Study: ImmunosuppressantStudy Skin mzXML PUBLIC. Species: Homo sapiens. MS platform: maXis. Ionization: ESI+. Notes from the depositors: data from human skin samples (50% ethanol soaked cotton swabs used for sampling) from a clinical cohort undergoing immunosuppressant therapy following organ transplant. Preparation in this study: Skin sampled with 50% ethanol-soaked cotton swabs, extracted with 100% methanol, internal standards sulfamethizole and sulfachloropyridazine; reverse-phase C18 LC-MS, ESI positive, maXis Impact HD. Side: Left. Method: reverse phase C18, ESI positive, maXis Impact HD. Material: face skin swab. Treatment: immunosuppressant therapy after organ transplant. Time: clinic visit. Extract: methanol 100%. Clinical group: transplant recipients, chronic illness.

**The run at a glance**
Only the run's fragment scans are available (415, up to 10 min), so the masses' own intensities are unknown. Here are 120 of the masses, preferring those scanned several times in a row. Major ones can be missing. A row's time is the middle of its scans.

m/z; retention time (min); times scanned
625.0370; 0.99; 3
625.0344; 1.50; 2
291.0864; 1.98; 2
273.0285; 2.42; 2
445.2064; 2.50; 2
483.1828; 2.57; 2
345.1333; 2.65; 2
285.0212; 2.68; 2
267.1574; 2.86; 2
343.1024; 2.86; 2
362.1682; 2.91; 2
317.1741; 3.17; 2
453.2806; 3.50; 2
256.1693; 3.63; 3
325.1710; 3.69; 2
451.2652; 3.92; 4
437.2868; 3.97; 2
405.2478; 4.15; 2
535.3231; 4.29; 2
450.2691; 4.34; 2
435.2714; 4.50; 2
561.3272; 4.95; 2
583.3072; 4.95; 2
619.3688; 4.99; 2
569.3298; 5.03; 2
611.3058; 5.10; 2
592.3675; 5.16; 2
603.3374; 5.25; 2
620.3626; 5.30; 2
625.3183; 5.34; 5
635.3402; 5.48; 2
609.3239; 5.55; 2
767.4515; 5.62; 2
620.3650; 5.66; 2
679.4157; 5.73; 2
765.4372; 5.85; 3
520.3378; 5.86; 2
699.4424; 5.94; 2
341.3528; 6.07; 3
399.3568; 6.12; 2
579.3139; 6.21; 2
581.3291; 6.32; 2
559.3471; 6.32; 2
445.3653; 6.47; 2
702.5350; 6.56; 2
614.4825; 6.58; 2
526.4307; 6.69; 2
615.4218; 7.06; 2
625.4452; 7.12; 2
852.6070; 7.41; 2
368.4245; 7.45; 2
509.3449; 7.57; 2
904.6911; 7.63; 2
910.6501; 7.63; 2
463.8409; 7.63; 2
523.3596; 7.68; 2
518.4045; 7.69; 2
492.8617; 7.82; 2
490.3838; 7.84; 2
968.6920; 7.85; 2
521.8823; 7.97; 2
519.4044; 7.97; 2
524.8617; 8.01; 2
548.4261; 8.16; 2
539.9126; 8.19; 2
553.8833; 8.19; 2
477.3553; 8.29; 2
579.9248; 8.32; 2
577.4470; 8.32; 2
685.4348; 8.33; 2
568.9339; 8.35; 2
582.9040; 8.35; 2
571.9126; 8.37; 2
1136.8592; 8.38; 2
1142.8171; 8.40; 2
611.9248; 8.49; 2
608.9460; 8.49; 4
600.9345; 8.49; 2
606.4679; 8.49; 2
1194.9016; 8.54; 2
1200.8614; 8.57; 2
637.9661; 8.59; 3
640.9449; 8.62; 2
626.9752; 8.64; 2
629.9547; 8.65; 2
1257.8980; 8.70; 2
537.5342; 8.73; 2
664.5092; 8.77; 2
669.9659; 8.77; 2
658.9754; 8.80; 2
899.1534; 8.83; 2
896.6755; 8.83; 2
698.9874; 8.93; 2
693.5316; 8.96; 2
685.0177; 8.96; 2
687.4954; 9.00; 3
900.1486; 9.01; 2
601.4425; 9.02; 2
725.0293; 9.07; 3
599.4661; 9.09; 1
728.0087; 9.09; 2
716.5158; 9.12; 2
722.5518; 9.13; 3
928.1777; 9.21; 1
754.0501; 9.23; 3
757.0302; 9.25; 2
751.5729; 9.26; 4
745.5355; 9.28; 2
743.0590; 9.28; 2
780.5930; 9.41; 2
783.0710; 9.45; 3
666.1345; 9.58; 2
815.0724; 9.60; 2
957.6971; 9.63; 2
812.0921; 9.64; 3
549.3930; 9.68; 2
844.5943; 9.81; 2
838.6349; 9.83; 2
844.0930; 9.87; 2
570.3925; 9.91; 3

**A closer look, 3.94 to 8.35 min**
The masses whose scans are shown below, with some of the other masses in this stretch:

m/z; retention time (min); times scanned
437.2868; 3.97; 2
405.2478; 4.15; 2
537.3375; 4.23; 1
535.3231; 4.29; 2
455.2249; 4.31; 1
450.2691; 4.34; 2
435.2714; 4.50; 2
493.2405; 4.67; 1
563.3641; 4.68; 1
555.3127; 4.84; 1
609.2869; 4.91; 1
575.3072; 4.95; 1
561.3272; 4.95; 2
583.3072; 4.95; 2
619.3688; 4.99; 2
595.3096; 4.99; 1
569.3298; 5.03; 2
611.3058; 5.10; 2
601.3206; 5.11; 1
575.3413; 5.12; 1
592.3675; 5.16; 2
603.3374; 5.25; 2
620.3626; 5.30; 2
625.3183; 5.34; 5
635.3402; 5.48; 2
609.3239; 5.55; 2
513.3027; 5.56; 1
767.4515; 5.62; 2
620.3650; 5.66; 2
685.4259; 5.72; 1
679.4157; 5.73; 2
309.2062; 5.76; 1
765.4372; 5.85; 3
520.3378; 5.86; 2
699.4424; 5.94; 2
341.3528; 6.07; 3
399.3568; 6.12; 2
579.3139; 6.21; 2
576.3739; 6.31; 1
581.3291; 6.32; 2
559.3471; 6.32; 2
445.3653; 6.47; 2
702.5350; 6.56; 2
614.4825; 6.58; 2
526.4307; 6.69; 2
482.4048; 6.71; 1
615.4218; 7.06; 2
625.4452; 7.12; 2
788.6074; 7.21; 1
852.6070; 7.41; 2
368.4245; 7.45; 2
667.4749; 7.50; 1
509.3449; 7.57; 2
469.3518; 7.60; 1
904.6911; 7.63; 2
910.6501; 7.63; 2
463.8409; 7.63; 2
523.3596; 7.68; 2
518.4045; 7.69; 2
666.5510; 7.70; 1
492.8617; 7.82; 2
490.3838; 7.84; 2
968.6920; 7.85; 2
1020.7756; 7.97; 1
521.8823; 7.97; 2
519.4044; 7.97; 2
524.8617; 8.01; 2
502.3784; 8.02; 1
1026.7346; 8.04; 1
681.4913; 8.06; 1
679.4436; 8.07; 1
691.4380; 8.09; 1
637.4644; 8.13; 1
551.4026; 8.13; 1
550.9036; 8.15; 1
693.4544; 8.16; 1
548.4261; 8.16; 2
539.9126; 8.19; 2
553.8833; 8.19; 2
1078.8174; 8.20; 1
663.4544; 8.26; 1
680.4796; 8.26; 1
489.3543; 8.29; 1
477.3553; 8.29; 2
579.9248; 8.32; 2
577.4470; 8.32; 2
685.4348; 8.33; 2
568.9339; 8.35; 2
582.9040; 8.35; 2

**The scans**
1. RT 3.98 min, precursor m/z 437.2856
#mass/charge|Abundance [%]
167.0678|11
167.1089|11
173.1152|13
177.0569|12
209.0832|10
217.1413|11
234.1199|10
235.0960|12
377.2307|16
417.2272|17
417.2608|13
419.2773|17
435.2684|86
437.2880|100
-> Losses from the precursor: H2O to 419.2773. Formula candidates: C20H41N2O8+ 0.47.

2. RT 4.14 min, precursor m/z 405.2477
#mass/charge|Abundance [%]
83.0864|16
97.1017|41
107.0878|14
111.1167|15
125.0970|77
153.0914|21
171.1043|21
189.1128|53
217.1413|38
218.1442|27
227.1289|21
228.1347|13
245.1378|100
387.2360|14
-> Best ion formula, uncertain: C20H37O8+.
Annotated peaks:
- m/z 83.0864 C6H11+
- m/z 97.1017 C7H13+
- m/z 111.1167 C8H15+
- m/z 125.0970 C8H13O+
- m/z 153.0914 C9H13O2+
- m/z 189.1128 C9H17O4+
- m/z 227.1289 C12H19O4+ (C8H18O4 lost)
- m/z 245.1378 C12H21O5+ (C8H16O3 lost)
- m/z 387.2360 C20H35O7+ (H2O lost)

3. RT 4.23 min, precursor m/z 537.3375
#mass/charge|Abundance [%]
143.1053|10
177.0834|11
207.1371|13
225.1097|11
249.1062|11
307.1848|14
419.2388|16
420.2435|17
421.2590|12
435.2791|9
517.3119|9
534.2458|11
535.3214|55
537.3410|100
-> No confident match or formula.

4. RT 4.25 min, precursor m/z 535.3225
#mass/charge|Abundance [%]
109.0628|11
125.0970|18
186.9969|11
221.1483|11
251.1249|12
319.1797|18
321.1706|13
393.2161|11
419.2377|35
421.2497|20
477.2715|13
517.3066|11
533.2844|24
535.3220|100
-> Fragments with one fitting formula: 125.0970 C8H13O+.

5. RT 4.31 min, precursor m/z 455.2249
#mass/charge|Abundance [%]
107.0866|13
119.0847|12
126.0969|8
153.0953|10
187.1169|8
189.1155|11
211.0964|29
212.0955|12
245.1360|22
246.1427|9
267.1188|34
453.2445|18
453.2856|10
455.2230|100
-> Best ion formula, uncertain: C21H36NaO9+. This scan alone may not settle the call.

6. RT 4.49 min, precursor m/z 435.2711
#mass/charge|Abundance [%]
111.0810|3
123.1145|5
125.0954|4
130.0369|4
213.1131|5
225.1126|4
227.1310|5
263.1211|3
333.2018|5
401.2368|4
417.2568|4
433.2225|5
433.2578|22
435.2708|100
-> Best ion formula, uncertain: C23H40NaO6+.

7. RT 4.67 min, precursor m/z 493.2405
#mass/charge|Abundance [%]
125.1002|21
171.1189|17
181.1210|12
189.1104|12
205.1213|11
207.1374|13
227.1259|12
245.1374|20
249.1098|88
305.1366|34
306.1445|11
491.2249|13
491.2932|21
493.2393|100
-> No annotation.

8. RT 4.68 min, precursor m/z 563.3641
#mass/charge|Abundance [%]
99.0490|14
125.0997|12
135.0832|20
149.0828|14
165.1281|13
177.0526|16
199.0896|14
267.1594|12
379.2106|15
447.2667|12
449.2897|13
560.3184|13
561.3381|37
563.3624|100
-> Fragments with one fitting formula: 165.1281 C11H17O+.

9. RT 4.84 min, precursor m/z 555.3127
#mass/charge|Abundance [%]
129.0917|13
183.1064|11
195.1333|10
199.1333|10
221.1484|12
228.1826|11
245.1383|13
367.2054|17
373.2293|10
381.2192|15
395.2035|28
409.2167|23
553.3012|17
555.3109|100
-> Best ion formula, uncertain: C27H48NaO10+. Another ion of the same compound would help confirm this.

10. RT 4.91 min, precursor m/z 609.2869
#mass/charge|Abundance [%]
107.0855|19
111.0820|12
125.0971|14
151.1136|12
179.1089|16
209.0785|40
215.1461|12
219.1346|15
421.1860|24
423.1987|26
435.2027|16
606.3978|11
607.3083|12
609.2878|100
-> Fragments with one fitting formula: 125.0971 C8H13O+, 107.0855 C8H11+.

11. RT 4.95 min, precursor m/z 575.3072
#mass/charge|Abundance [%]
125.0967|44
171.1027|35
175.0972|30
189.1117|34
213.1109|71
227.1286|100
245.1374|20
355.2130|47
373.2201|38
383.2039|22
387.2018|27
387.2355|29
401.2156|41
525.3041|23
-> Best ion formula, uncertain: C28H47O12+.
Annotated peaks:
- m/z 125.0967 C8H13O+
- m/z 171.1027 C9H15O3+
- m/z 175.0972 C8H15O4+
- m/z 189.1117 C9H17O4+
- m/z 213.1109 C11H17O4+
- m/z 227.1286 C12H19O4+
- m/z 245.1374 C12H21O5+
- m/z 355.2130 C19H31O6+
- m/z 373.2201 C19H33O7+
- m/z 387.2018 C19H31O8+ (C9H16O4 lost)
- m/z 387.2355 C20H35O7+ (C8H12O5 lost)
- m/z 401.2156 C20H33O8+ (C8H14O4 lost)

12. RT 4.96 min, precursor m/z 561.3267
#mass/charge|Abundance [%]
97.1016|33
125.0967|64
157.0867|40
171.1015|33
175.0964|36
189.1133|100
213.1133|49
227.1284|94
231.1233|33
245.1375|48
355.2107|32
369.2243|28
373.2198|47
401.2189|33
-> Best ion formula, uncertain: C28H49O11+.
Annotated peaks:
- m/z 97.1016 C7H13+
- m/z 125.0967 C8H13O+
- m/z 157.0867 C8H13O3+
- m/z 171.1015 C9H15O3+
- m/z 175.0964 C8H15O4+
- m/z 189.1133 C9H17O4+
- m/z 213.1133 C11H17O4+
- m/z 227.1284 C12H19O4+
- m/z 231.1233 C11H19O5+
- m/z 245.1375 C12H21O5+
- m/z 355.2107 C19H31O6+
- m/z 401.2189 C20H33O8+ (C8H16O3 lost)

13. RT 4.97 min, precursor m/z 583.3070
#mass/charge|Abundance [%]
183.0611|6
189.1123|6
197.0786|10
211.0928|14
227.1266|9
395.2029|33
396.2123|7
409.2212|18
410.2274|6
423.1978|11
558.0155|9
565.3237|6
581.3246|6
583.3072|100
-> Best ion formula, uncertain: C28H48NaO11+.
Annotated peaks:
- m/z 189.1123 C9H17O4+
- m/z 197.0786 C8H14NaO4+
- m/z 211.0928 C9H16NaO4+
- m/z 395.2029 C19H32NaO7+ (C9H16O4 lost)
- m/z 423.1978 C20H32NaO8+ (C8H16O3 lost)
- m/z 583.3072 C28H48NaO11+ precursor

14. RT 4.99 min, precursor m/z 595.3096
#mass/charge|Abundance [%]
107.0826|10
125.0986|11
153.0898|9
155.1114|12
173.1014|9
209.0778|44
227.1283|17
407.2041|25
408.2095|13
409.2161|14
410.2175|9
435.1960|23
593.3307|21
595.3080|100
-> Unknown.

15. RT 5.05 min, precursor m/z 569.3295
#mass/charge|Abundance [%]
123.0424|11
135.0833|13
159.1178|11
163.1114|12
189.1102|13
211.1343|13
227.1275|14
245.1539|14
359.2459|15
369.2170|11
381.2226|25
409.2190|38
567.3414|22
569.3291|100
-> Best ion formula, uncertain: C28H50NaO10+. Another ion of the same compound would help confirm this.

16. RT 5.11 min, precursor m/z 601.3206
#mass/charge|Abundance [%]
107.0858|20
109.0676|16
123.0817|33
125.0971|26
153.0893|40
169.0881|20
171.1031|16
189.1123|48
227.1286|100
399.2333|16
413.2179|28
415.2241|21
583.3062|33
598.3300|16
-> Best ion formula, uncertain: C30H49O12+. This scan alone may not settle the call.

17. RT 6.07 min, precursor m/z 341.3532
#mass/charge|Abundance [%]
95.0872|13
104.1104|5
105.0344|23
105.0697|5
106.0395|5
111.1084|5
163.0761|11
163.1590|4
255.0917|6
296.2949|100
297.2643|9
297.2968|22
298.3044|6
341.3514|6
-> C21H45N2O+; most likely C21H44N2O as [M+H]+. No structure assigned. Likely class: Fatty Acyls.
Annotated peaks:
- m/z 105.0697 C8H9+
- m/z 296.2949 C19H38NO+ (C2H7N lost)
- m/z 341.3514 C21H45N2O+ precursor
Structure candidates for C21H44N2O [M+H]+, most likely first:
- N-[3-(dimethylamino)propyl]hexadecanamide, CCCCCCCCCCCCCCCC(=O)NCCCN(C)C (0.45)
- N-[2-(dimethylamino)ethyl]heptadecanamide, CCCCCCCCCCCCCCCCC(=O)NCCN(C)C (0.05)
- none of these (0.50)

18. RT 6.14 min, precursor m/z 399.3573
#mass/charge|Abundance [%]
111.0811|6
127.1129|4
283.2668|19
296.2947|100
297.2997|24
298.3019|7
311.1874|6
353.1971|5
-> C23H47N2O3+; most likely C23H46N2O3 as [M+H]+. No structure assigned. Likely class: Carboxylic acids and derivatives.
Annotated peaks:
- m/z 111.0811 C7H11O+
- m/z 296.2947 C19H38NO+ (C4H9NO2 lost)
Structure candidates for C23H46N2O3 [M+H]+, most likely first:
- pendecamaine, CCCCCCCCCCCCCCCC(=O)NCCC[N+](C)(C)CC(=O)[O-] (0.46)
- none of these (0.54)

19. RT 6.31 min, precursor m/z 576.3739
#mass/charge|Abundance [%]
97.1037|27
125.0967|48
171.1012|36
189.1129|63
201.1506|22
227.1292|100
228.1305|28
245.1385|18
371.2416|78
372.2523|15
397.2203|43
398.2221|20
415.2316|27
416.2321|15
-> The ion is C29H54NO10+. Likely class: Glycerolipids.
Annotated peaks:
- m/z 125.0967 C8H13O+
- m/z 171.1012 C9H15O3+
- m/z 189.1129 C9H17O4+
- m/z 201.1506 C14H19N+•
- m/z 227.1292 C12H19O4+
- m/z 245.1385 C12H21O5+
- m/z 371.2416 C20H35O6+
- m/z 415.2316 C21H35O8+ (C8H19NO2 lost)

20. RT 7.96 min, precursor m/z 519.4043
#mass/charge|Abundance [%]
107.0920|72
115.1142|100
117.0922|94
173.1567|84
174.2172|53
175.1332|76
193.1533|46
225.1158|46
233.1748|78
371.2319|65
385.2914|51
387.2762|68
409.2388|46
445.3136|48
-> Best ion formula, uncertain: C32H55O5+. Much of the strong signal is not assigned to this ion.

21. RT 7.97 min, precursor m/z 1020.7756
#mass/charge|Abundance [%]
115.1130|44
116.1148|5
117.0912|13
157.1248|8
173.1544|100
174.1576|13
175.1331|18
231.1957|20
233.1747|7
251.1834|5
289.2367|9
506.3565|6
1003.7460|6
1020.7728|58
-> Best ion formula, uncertain: C52H110NO17+.
Annotated peaks:
- m/z 117.0912 C6H13O2+
- m/z 173.1544 C10H21O2+
- m/z 175.1331 C9H19O3+
- m/z 231.1957 C13H27O3+
- m/z 233.1747 C12H25O4+
- m/z 289.2367 C16H33O4+
- m/z 1003.7460 C52H107O17+ (NH3 lost)
- m/z 1020.7728 C52H110NO17+ precursor
Structure candidates for C52H106O17 [M+NH4]+, most likely first:
- CCCCOCC(C)OCC(C)OCC(C)OCC(C)OCC(C)OCC(C)OCC(C)OCC(C)OCC(C)OCC(C)OCC(C)OCC(C)OCC(C)OCC(C)OCC(C)OCC(C)O (0.48)
- none of these (0.52)

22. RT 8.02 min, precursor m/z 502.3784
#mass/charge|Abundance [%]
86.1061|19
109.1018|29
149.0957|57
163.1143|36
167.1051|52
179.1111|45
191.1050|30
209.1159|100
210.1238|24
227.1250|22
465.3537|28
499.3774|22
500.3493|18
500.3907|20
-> Fragments with one fitting formula: 109.1018 C8H13+.

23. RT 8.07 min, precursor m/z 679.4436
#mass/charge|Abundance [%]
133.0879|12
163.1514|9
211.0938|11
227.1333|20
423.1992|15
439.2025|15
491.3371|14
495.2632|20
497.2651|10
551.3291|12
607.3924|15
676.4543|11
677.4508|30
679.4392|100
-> Best ion formula, uncertain: C36H64NaO10+. This spectrum alone may not be enough to confirm it.

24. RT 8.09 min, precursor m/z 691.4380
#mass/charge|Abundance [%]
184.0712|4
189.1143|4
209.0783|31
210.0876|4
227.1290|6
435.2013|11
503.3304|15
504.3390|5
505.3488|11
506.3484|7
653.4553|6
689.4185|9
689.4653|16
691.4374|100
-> Best ion formula, uncertain: C37H64NaO10+.
Annotated peaks:
- m/z 209.0783 C9H14NaO4+
- m/z 227.1290 C12H19O4+
- m/z 435.2013 C21H32NaO8+
- m/z 505.3488 C28H50NaO6+ (C9H14O4 lost)
- m/z 691.4374 C37H64NaO10+ precursor

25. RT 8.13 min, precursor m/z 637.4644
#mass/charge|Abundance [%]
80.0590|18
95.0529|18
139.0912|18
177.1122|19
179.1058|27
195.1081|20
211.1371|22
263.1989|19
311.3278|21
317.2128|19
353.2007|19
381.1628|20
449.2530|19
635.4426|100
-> Unassigned.

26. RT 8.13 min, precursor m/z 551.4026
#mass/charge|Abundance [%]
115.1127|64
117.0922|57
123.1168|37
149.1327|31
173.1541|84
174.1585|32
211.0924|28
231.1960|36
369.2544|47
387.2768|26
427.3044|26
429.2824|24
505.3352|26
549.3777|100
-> Fragments with one fitting formula: 149.1327 C11H17+, 123.1168 C9H15+, 115.1127 C7H15O+.

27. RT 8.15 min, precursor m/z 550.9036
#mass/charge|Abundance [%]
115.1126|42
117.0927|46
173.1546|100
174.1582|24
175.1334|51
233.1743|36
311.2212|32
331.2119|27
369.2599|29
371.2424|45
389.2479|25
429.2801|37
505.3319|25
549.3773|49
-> Fragments with one fitting formula: 173.1546 C10H21O2+, 115.1126 C7H15O+.

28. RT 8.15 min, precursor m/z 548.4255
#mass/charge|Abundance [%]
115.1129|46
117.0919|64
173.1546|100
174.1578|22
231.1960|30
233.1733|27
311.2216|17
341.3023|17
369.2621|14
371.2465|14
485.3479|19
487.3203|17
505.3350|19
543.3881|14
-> Fragments with one fitting formula: 173.1546 C10H21O2+, 117.0919 C6H13O2+.

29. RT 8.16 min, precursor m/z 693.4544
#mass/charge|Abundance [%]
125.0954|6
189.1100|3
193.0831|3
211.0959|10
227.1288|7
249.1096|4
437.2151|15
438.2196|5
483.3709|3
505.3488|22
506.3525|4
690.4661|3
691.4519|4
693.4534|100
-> Best ion formula, uncertain: C37H66NaO10+.
Annotated peaks:
- m/z 125.0954 C8H13O+
- m/z 193.0831 C9H14NaO3+
- m/z 211.0959 C11H15O4+
- m/z 227.1288 C12H19O4+
- m/z 249.1096 C12H18NaO4+
- m/z 437.2151 C21H34NaO8+
- m/z 483.3709 C28H51O6+
- m/z 505.3488 C28H50NaO6+ (C9H16O4 lost)
- m/z 693.4534 C37H66NaO10+ precursor

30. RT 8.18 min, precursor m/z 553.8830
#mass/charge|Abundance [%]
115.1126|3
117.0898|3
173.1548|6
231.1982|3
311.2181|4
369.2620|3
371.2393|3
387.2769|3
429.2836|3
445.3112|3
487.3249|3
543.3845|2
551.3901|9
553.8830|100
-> Fragments with one fitting formula: 173.1548 C10H21O2+, 115.1126 C7H15O+.

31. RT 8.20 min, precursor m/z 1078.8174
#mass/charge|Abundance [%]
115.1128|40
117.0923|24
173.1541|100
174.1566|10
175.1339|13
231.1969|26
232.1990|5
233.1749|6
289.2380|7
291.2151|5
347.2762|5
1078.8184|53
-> Fragments with one fitting formula: 173.1541 C10H21O2+, 115.1128 C7H15O+.

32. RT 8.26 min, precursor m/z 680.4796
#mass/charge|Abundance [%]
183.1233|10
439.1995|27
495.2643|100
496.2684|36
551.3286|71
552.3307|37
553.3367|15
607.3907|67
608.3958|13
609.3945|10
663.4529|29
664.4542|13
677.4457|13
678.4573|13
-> Likely Tris(2,4-di-tert-butylphenyl)phosphate, CC(C)(C)c1ccc(OP(=O)(Oc2ccc(C(C)(C)C)cc2C(C)(C)C)Oc2ccc(C(C)(C)C)cc2C(C)(C)C)c(C(C)(C)C)c1 (C42H63O4P, [M+NH4]+). Likely class: Organic phosphoric acids and derivatives.
Annotated peaks:
- m/z 495.2643 C30H40O4P+ (C12H27N lost)
- m/z 551.3286 C34H48O4P+ (C8H19N lost)
- m/z 607.3907 C38H56O4P+ (C4H11N lost)
- m/z 663.4529 C42H64O4P+ (NH3 lost)
Structure candidates for C42H63O4P [M+NH4]+, most likely first:
- Tris(2,4-di-tert-butylphenyl)phosphate, CC(C)(C)c1ccc(OP(=O)(Oc2ccc(C(C)(C)C)cc2C(C)(C)C)Oc2ccc(C(C)(C)C)cc2C(C)(C)C)c(C(C)(C)C)c1 (0.77)
- none of these (0.23)

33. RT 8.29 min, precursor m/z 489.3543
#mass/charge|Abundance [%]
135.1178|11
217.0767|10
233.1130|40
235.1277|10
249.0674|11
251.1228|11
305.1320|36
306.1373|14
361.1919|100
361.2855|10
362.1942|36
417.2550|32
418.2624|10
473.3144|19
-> Best ion formula, uncertain: C28H50NaO5+. Much of the strong signal is not assigned to this ion.

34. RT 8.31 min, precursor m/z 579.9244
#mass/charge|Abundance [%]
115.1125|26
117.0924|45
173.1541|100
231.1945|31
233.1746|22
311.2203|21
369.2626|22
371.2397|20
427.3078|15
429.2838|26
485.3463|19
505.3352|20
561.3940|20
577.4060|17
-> Fragments with one fitting formula: 173.1541 C10H21O2+, 115.1125 C7H15O+.

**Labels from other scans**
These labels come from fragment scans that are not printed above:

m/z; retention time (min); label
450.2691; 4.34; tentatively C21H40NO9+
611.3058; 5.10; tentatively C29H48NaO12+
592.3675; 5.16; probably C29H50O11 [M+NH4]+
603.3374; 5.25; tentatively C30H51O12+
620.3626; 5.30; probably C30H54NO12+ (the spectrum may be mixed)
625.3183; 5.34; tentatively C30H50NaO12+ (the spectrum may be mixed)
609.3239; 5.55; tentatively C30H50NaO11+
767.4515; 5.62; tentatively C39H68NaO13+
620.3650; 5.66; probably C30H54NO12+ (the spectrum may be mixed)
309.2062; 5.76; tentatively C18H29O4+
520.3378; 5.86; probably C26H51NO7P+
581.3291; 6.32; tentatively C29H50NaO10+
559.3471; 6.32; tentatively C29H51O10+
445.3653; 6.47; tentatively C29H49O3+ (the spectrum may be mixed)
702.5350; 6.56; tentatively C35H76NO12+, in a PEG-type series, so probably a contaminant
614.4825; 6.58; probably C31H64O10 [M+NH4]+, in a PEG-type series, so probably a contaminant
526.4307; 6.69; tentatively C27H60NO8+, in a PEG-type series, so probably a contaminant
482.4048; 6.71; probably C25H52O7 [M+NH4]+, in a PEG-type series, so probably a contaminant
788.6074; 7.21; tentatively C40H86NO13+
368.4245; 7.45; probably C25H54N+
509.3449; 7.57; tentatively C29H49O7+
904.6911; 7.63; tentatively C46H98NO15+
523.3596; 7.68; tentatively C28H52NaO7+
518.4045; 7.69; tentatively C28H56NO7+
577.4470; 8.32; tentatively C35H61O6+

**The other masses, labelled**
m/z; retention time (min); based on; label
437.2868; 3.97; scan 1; no label
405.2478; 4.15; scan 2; tentatively C20H37O8+
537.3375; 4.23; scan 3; no label
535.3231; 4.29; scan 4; no label
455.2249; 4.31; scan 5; tentatively C21H36NaO9+
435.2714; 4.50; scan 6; tentatively C23H40NaO6+
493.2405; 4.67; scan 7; no label
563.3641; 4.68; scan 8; no label
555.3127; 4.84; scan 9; tentatively C27H48NaO10+
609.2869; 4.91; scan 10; no label
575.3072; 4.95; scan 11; tentatively C28H47O12+
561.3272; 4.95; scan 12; tentatively C28H49O11+
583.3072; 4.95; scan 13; tentatively C28H48NaO11+
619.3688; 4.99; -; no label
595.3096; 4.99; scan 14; no label
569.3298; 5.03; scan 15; tentatively C28H50NaO10+
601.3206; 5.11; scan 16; tentatively C30H49O12+
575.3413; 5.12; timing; probably [M+H]+ of the molecule that gives 592.3675 (C29H50O11)
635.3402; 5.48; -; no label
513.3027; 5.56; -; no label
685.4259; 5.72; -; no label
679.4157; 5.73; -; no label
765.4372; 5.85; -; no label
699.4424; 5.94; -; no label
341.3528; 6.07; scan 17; probably C21H44N2O [M+H]+
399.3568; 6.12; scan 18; probably C23H46N2O3 [M+H]+
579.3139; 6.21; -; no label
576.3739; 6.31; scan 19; C29H54NO10+
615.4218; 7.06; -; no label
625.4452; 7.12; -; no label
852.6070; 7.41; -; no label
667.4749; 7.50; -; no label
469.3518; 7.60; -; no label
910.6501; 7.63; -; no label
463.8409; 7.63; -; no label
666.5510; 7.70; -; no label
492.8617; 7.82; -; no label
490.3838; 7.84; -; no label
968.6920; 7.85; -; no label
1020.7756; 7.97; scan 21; tentatively C52H110NO17+
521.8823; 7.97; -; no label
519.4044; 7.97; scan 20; tentatively C32H55O5+ (the spectrum may be mixed)
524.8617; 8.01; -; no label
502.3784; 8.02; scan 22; no label
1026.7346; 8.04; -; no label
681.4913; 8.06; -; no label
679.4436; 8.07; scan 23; tentatively C36H64NaO10+
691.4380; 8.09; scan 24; tentatively C37H64NaO10+
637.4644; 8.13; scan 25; no label
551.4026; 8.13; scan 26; no label
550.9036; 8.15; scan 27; no label
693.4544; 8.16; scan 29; tentatively C37H66NaO10+
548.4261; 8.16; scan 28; no label
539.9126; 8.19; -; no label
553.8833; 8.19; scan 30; no label
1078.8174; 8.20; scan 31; no label
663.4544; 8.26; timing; probably [M+H]+ of the molecule that gives 680.4796 (likely Tris(2,4-di-tert-butylphenyl)phosphate), usually a lab contaminant
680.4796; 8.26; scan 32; likely Tris(2,4-di-tert-butylphenyl)phosphate, C42H63O4P [M+NH4]+, usually a lab contaminant
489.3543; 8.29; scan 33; tentatively C28H50NaO5+ (the spectrum may be mixed)
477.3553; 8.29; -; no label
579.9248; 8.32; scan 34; no label
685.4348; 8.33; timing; probably [M+Na]+ of the molecule that gives 680.4796 (likely Tris(2,4-di-tert-butylphenyl)phosphate), usually a lab contaminant
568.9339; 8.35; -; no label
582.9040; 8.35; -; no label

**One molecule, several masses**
- At 5.16 min, 2 masses probably come from one molecule, C29H50O11: 592.3675 [M+NH4]+ and 575.3413 [M+H]+.
- At 8.26 min, 3 masses probably come from one molecule, likely Tris(2,4-di-tert-butylphenyl)phosphate (C42H63O4P), usually a lab contaminant: 680.4796 [M+NH4]+, 663.4544 [M+H]+ and 685.4348 [M+Na]+.